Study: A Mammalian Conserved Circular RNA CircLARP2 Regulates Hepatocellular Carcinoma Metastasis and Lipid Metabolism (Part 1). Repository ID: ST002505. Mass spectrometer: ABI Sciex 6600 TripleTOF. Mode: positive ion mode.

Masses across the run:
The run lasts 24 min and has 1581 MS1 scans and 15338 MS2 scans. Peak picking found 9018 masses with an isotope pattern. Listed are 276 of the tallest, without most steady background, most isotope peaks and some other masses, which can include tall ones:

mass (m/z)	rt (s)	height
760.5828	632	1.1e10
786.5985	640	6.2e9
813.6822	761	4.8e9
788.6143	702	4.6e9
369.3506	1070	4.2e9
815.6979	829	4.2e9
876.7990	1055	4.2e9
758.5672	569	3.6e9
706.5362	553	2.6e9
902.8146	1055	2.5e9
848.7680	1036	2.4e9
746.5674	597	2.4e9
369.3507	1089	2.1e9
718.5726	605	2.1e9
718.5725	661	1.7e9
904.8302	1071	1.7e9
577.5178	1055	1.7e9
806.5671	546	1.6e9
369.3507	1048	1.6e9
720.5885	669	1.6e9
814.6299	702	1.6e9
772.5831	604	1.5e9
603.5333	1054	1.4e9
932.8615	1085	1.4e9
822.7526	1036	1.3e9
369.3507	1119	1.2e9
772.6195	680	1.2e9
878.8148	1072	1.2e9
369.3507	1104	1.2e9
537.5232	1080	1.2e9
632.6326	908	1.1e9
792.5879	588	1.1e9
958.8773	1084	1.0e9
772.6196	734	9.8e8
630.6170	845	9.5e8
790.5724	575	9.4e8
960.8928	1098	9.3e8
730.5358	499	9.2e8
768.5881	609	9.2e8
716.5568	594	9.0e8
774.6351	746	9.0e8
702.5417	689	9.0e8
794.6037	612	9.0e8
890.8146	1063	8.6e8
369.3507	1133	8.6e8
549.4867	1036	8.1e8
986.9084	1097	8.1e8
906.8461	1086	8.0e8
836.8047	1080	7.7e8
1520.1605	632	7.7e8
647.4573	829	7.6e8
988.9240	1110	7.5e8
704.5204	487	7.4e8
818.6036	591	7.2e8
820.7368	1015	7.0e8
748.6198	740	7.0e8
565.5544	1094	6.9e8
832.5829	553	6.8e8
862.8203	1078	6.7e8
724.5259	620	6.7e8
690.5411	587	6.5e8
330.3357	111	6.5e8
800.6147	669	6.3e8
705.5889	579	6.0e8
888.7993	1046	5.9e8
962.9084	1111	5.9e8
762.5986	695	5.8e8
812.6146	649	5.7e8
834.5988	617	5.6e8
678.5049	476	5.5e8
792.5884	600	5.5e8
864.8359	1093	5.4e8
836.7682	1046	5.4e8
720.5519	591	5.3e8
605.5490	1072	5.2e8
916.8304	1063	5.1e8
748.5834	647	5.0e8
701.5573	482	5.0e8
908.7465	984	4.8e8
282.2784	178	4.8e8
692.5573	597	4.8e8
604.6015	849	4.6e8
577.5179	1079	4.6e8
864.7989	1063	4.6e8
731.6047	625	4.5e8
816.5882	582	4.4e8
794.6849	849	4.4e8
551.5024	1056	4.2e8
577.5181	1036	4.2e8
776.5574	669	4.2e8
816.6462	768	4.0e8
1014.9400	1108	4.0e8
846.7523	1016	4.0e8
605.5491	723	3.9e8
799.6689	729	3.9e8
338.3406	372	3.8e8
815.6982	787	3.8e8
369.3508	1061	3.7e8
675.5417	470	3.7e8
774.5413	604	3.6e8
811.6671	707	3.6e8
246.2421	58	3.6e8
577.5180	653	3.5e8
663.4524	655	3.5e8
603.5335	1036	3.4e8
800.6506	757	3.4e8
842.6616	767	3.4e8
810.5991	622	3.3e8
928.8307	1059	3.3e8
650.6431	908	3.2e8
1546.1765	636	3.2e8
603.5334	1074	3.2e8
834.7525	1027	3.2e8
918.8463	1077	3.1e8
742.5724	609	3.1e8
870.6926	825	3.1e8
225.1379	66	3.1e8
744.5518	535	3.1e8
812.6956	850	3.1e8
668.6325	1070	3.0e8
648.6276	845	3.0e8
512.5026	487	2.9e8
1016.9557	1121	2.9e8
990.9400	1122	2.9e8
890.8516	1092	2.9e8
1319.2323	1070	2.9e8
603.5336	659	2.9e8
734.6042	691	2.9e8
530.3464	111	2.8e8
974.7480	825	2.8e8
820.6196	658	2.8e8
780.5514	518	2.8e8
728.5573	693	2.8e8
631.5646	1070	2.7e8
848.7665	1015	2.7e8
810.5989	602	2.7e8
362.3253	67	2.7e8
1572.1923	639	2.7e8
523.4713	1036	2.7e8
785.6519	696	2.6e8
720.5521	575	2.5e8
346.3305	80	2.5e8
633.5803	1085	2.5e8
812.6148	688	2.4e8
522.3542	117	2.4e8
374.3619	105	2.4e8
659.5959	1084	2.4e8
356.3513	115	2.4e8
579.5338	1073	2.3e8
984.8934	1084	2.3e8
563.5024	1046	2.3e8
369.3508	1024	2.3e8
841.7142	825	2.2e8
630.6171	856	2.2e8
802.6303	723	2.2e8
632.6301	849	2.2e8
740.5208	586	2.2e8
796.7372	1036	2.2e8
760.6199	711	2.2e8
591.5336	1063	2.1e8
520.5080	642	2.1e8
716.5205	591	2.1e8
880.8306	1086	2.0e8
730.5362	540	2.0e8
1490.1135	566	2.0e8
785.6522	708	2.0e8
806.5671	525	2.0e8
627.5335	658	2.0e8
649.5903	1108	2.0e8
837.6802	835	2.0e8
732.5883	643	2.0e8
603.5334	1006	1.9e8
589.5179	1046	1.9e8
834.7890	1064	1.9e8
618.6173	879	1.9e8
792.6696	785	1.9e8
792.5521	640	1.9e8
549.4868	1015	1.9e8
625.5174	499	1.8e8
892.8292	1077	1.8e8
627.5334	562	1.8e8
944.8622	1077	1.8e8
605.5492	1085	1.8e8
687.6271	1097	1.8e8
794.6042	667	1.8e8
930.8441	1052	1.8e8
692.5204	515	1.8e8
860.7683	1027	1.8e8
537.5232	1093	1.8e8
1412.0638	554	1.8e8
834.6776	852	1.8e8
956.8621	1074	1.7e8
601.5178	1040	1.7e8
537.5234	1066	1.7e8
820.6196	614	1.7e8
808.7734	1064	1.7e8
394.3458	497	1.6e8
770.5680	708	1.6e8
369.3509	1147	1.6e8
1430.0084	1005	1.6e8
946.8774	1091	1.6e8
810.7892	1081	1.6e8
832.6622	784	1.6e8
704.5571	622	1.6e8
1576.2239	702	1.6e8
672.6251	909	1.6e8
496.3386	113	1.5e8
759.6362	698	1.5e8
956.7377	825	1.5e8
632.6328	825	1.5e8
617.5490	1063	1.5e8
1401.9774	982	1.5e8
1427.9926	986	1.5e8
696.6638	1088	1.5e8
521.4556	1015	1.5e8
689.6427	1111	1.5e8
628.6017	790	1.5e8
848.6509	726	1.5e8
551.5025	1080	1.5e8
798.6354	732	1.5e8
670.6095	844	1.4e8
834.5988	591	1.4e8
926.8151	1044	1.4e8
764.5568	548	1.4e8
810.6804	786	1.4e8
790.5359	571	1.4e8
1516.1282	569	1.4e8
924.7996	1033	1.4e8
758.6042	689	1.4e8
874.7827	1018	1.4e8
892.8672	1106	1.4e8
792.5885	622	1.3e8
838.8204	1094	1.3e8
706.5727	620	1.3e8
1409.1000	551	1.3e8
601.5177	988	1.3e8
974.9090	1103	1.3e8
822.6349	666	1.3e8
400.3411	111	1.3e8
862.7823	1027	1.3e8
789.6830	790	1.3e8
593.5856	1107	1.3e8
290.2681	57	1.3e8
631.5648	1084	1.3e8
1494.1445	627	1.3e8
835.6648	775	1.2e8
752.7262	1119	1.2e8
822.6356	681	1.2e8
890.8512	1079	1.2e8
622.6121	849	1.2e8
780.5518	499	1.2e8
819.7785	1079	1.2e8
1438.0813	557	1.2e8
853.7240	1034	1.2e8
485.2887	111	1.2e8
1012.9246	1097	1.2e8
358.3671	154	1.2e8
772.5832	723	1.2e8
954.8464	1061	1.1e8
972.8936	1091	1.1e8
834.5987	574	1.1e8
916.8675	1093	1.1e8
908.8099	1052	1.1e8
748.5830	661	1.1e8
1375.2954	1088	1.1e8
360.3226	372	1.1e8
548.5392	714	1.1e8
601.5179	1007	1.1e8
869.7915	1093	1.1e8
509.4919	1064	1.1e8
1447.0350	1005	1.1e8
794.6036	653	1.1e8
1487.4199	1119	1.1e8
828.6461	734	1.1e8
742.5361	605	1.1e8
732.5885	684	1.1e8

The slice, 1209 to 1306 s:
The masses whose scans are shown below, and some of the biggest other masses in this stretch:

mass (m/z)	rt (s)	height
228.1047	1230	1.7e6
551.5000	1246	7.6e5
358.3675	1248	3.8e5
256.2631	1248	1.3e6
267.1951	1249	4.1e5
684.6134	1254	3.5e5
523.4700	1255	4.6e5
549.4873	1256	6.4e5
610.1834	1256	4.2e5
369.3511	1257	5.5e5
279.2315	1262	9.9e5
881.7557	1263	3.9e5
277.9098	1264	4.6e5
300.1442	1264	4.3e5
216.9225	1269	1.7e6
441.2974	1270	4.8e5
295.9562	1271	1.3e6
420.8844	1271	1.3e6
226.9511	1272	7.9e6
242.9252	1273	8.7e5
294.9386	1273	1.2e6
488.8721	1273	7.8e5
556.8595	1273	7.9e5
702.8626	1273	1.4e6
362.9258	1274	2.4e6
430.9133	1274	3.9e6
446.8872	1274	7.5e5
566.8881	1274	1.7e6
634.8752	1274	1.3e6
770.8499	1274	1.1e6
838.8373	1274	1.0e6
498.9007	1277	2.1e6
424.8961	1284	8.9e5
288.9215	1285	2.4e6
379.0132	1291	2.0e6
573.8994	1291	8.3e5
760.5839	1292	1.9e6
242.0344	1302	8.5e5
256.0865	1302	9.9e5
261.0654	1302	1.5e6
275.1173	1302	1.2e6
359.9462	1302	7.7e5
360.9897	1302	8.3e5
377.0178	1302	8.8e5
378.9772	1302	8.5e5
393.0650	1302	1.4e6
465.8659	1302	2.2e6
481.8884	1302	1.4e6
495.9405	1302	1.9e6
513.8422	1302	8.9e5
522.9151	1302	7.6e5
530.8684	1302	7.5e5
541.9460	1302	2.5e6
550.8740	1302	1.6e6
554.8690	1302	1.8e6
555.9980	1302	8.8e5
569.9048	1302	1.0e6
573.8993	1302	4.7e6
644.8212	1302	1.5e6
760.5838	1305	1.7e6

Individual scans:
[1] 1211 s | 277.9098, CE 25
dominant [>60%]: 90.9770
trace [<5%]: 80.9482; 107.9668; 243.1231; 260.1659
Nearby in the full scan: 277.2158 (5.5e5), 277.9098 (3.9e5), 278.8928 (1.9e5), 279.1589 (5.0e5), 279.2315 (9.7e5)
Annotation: Reads as inorganic or metal-containing ion. (p = 0.80)

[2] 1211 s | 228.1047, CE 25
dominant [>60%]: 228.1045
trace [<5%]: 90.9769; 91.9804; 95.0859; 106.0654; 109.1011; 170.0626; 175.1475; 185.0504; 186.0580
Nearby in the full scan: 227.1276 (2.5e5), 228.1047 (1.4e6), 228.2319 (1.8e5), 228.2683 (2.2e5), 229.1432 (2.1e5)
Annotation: Neutral losses: C3H6 to 186.0580. Small ions: 109.1011 C8H13+, 106.0654 C7H8N+, 95.0859 C7H11+.

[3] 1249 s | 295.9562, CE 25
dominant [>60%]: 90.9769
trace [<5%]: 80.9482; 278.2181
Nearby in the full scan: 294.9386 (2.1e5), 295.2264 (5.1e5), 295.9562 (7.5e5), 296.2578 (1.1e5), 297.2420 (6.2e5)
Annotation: Reads as inorganic or metal-containing ion. (p = 0.80)

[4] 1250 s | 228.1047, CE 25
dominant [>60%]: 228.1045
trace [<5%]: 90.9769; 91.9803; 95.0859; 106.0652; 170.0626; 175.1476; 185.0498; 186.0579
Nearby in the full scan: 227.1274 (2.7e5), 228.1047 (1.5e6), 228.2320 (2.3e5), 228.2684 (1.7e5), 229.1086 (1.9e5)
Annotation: Neutral losses: C3H6 to 186.0579. Small ions: 106.0652 C7H8N+, 95.0859 C7H11+.

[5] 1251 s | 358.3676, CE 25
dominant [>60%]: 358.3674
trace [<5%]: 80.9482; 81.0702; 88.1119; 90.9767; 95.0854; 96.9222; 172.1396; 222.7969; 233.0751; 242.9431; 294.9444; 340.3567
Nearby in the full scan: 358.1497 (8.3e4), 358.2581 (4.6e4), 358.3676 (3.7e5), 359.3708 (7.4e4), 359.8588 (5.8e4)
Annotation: Small ions: 95.0854 C7H11+, 88.1119 C5H14N+, 81.0702 C6H9+.

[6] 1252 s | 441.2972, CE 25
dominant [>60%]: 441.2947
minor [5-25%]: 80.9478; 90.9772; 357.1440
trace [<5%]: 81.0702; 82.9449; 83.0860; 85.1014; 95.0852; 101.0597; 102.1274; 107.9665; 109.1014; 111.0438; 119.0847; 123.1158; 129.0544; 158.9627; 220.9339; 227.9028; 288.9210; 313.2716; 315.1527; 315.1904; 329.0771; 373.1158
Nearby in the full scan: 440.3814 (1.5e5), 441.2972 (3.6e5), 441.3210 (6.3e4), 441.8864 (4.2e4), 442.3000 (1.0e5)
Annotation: Small ions: 129.0544 C6H9O3+, 111.0438 C6H7O2+, 109.1014 C8H13+, 102.1274 C6H16N+, 101.0597 C5H9O2+, 95.0852 C7H11+, 85.1014 C6H13+, 83.0860 C6H11+, 81.0702 C6H9+.

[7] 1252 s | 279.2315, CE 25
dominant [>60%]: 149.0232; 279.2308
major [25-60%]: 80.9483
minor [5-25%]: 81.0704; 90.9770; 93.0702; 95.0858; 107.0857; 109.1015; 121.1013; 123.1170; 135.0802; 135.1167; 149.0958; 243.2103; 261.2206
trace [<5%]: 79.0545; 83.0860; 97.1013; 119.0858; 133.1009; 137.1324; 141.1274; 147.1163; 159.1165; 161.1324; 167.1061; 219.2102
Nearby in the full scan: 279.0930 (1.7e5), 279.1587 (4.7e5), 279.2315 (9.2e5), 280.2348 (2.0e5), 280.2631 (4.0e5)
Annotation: Composition C18H31O2+; not identified further. The spectrum may be mixed.

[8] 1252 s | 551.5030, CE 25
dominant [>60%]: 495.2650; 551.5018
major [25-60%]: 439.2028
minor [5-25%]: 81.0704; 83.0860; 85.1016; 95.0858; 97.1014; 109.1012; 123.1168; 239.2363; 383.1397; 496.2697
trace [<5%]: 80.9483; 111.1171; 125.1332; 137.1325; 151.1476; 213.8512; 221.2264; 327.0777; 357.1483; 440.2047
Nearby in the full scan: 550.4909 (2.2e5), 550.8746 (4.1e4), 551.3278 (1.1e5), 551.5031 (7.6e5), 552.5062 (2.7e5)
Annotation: Composition C35H67O4+; not identified further.

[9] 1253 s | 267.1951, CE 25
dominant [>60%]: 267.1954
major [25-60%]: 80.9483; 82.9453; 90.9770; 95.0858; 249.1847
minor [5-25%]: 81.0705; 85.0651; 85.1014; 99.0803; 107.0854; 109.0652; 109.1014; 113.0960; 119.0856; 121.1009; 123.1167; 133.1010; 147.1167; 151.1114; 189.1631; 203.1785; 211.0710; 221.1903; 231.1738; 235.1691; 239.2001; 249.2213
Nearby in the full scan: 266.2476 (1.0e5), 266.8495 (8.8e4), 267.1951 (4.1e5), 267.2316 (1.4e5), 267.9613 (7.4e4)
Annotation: Composition C16H27O3+; not identified further. (p = 0.95).
Peak formulas, by exact mass:
- 267.1954 precursor
- 249.1847 C16H25O2+ (H2O lost)
- 239.2001 C15H27O2+ (CO lost)
- 235.1691 C15H23O2+ (CH4O lost)
- 231.1738 C16H23O+ (2 H2O lost)
- 221.1903 C15H25O+ (CH2O2 lost)
- 189.1631 C14H21+ (C2H6O3 lost)
- 151.1114 C10H15O+ (C6H12O2 lost)
- 147.1167 C11H15+ (C5H12O3 lost)
- 133.1010 C10H13+ (C6H14O3 lost)
- 123.1167 C9H15+ (C7H12O3 lost)
- 121.1009 C9H13+ (C7H14O3 lost)
- 119.0856 C9H11+ (C7H16O3 lost)
- 113.0960 C7H13O+ (C9H14O2 lost)
- 109.1014 C8H13+ (C8H14O3 lost)
- 109.0652 C7H9O+ (C9H18O2 lost)
- 107.0854 C8H11+ (C8H16O3 lost)
- 99.0803 C6H11O+ (C10H16O2 lost)
- 95.0858 C7H11+ (C9H16O3 lost)
- 85.1014 C6H13+ (C10H14O3 lost)
- 85.0651 C5H9O+ (C11H18O2 lost)
- 81.0705 C6H9+ (C10H18O3 lost)

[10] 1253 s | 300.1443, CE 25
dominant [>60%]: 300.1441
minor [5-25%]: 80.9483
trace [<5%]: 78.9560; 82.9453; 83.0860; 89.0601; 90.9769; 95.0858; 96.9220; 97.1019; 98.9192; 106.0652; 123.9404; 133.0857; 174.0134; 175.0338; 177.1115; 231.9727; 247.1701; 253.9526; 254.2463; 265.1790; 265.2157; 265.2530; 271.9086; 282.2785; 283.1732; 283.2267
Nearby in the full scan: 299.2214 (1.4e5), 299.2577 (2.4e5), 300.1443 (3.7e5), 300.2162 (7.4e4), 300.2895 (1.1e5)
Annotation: Small ions: 133.0857 C6H13O3+, 106.0652 C7H8N+, 95.0858 C7H11+, 89.0601 C4H9O2+, 83.0860 C6H11+. Possible markers: 133.0857 (polyethylene glycol unit), 89.0601 (polyethylene glycol unit). The spectrum may be mixed.

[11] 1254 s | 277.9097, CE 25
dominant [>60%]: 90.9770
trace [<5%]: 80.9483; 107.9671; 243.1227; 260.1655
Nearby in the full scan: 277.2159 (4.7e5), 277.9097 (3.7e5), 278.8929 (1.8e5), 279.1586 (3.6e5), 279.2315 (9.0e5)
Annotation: Reads as inorganic or metal-containing ion. (p = 0.80)

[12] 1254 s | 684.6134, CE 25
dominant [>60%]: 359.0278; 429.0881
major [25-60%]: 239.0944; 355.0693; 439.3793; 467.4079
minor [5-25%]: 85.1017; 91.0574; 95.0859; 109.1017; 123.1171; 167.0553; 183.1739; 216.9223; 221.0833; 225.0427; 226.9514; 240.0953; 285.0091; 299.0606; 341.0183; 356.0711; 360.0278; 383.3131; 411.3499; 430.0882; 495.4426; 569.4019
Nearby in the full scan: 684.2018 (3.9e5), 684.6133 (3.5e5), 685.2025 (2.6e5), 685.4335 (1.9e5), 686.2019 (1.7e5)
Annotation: Reads as siloxane background ion. (p = 0.95) The spectrum may be mixed.

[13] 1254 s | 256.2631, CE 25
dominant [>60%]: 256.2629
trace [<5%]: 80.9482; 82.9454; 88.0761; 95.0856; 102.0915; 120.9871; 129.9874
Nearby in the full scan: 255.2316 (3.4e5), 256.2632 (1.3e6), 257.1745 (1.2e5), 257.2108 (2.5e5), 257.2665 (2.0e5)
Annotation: Tentative composition C16H34NO+.

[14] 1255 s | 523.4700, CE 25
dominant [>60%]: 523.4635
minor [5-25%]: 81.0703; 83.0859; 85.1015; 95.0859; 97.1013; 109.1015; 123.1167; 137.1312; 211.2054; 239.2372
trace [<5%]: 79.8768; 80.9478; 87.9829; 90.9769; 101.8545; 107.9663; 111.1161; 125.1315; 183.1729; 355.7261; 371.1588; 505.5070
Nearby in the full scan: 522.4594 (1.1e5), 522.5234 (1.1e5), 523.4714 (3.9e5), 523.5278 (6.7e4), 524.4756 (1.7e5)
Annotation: Ranked ion formulas (unconfirmed): C33H63O4+ 0.71. If right, neutral C33H62O4, [M+H]+. Assuming C33H63O4+: assigned ions: 239.2372 C16H31O+, 211.2054 C14H27O+, 123.1167 C9H15+, 111.1161 C8H15+, 109.1015 C8H13+, 97.1013 C7H13+, 95.0859 C7H11+, 85.1015 C6H13+, 83.0859 C6H11+, 81.0703 C6H9+.

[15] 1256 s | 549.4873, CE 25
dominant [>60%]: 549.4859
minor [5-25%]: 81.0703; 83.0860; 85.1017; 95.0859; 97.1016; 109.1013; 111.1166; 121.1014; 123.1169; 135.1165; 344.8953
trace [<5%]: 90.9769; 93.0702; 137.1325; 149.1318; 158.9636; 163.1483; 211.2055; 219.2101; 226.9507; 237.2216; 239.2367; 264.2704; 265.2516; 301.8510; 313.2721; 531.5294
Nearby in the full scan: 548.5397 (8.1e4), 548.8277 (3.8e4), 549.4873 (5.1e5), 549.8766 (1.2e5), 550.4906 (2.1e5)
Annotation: Ion C35H65O4+, likely [M+H-H2O]+ of C35H66O5; structure open. (p = 0.89). Class: Glycerolipids.
Peak formulas, by exact mass:
- 549.4859 precursor
- 239.2367 C16H31O+
- 237.2216 C16H29O+
- 219.2101 C16H27+
- 211.2055 C14H27O+
- 163.1483 C12H19+
- 149.1318 C11H17+
- 137.1325 C10H17+
- 135.1165 C10H15+
- 123.1169 C9H15+
- 121.1014 C9H13+
- 111.1166 C8H15+
- 109.1013 C8H13+
- 97.1016 C7H13+
- 95.0859 C7H11+
- 93.0702 C7H9+
- 85.1017 C6H13+
- 83.0860 C6H11+
- 81.0703 C6H9+

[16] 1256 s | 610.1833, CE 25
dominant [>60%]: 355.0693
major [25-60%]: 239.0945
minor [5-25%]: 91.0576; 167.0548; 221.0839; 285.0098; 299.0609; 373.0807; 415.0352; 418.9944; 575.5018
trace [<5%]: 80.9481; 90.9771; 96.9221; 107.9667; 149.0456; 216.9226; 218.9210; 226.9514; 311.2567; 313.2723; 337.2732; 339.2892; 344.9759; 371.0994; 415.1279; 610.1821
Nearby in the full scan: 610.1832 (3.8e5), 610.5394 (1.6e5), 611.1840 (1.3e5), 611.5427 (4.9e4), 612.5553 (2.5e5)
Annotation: Reads as siloxane background ion. (p = 0.95)

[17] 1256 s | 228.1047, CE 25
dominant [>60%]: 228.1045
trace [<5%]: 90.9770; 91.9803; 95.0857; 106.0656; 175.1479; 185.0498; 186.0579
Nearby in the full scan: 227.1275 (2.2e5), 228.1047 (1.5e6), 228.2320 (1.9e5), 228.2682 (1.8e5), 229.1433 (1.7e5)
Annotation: Neutral losses: C3H6 to 186.0579. Small ions: 106.0656 C7H8N+, 95.0857 C7H11+.

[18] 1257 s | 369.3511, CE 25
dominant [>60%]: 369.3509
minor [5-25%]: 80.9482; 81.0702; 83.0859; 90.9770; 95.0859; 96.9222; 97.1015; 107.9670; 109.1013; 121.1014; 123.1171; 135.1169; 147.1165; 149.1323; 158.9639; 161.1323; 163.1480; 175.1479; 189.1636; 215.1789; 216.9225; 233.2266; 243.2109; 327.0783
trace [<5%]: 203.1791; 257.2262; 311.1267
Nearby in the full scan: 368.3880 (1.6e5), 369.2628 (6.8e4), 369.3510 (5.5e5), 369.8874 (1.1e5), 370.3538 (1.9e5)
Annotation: [M+H-H2O]+ of C27H46O; best candidate, uncertain: Cholesterol, CC(C)CCCC(C)C1CCC2C3CC=C4CC(O)CCC4(C)C3CCC12C. (p = 0.58). Class: Steroids and steroid derivatives.
Possible structures for C27H46O [M+H-H2O]+ (probability):
- Cholesterol, CC(C)CCCC(C)C1CCC2C3CC=C4CC(O)CCC4(C)C3CCC12C, p=58%
- not listed, p=42%
Peak formulas, by exact mass:
- 369.3509 precursor
- 257.2262 C19H29+ (C8H16 lost)
- 243.2109 C18H27+ (C9H18 lost)
- 233.2266 C17H29+ (C10H16 lost)
- 215.1789 C16H23+ (C11H22 lost)
- 203.1791 C15H23+ (C12H22 lost)
- 189.1636 C14H21+ (C13H24 lost)
- 175.1479 C13H19+ (C14H26 lost)
- 163.1480 C12H19+
- 161.1323 C12H17+
- 149.1323 C11H17+
- 147.1165 C11H15+
- 135.1169 C10H15+
- 123.1171 C9H15+
- 121.1014 C9H13+
- 109.1013 C8H13+
- 97.1015 C7H13+
- 95.0859 C7H11+
- 83.0859 C6H11+
- 81.0702 C6H9+

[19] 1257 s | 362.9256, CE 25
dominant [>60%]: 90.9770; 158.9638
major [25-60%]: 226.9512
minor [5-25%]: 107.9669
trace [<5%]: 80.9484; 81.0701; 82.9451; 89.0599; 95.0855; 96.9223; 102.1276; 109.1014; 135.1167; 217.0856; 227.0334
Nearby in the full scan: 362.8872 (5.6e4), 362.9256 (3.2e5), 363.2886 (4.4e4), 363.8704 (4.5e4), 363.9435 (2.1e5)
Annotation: Reads as salt cluster ion. (p = 0.94)

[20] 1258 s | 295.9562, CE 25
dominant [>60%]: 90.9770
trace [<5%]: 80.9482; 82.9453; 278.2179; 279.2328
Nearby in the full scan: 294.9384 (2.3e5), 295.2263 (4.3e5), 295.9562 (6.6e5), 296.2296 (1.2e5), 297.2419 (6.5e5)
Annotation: Reads as inorganic or metal-containing ion. (p = 0.80)

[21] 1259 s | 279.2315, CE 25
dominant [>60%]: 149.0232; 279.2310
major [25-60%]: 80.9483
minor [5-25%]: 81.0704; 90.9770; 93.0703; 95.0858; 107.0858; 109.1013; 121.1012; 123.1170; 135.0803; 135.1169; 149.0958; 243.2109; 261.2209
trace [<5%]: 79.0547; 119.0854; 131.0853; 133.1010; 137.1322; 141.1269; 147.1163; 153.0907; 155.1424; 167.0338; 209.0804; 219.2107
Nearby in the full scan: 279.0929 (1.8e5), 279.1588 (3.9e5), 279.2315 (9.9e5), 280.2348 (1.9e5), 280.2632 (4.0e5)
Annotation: Composition C18H31O2+; not identified further.

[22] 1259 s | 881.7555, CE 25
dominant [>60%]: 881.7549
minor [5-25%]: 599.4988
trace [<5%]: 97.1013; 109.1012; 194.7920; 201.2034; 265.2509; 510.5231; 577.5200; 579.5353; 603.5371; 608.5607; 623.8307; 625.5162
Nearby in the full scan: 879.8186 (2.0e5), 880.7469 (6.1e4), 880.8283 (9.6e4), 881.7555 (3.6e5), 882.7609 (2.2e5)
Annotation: Composition C55H102NaO6+; not identified further. (p = 0.98). Class: Glycerolipids.
Peak formulas, by exact mass:
- 881.7549 precursor
- 625.5162 C39H70NaO4+
- 603.5371 C39H71O4+
- 579.5353 C37H71O4+
- 577.5200 C37H69O4+
- 265.2509 C16H34NaO+
- 109.1012 C8H13+
- 97.1013 C7H13+

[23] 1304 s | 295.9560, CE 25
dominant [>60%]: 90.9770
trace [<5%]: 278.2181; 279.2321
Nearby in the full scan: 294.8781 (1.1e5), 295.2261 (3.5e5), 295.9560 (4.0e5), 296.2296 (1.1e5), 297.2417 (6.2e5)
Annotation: Reads as inorganic or metal-containing ion. (p = 0.80)

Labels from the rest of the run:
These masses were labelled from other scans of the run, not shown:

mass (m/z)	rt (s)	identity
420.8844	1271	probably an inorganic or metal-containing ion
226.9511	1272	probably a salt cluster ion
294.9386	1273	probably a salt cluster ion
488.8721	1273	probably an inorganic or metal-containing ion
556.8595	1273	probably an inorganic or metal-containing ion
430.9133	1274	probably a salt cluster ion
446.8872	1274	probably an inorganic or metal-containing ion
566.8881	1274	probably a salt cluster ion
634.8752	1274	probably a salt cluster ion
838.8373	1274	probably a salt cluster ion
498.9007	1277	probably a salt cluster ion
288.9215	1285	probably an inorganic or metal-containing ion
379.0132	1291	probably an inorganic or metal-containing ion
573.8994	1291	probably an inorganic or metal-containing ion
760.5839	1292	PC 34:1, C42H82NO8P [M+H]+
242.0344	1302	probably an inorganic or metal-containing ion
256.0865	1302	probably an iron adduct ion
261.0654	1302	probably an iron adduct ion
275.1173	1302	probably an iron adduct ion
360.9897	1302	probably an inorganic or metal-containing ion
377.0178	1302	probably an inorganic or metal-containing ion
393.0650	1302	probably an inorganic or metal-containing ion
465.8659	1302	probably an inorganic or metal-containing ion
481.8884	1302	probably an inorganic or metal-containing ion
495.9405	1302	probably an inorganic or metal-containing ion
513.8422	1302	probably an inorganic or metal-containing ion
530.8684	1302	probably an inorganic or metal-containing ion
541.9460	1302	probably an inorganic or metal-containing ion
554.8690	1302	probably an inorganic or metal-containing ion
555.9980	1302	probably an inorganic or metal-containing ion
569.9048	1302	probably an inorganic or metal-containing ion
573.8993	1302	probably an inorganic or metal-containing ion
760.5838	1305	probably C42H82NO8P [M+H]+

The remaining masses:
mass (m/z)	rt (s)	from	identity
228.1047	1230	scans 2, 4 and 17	unlabelled
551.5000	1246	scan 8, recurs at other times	probably C35H67O4+ (perhaps background, or a peak's tail)
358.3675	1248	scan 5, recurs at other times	unlabelled (perhaps background, or a peak's tail)
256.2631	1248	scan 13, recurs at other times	tentatively C16H34NO+ (perhaps background, or a peak's tail)
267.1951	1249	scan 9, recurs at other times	C16H27O3+ (perhaps background, or a peak's tail)
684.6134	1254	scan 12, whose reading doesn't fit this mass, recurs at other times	unlabelled (perhaps background, or a peak's tail)
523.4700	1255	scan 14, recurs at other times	unlabelled (perhaps background, or a peak's tail)
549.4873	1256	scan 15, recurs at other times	probably C35H66O5 [M+H-H2O]+ (perhaps background, or a peak's tail)
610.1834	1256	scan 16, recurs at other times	probably a siloxane background ion (perhaps background, or a peak's tail)
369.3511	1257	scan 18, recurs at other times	tentatively Cholesterol, C27H46O [M+H-H2O]+ (perhaps background, or a peak's tail)
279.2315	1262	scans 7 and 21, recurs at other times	probably C18H31O2+ (the spectrum may be mixed) (perhaps background, or a peak's tail)
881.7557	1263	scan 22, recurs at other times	C55H102NaO6+ (perhaps background, or a peak's tail)
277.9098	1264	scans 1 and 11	probably an inorganic or metal-containing ion
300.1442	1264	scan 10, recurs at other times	unlabelled (perhaps background, or a peak's tail)
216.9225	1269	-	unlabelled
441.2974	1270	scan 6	unlabelled
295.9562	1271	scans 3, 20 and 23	probably an inorganic or metal-containing ion
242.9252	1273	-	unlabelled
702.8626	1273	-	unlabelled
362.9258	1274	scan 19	probably a salt cluster ion
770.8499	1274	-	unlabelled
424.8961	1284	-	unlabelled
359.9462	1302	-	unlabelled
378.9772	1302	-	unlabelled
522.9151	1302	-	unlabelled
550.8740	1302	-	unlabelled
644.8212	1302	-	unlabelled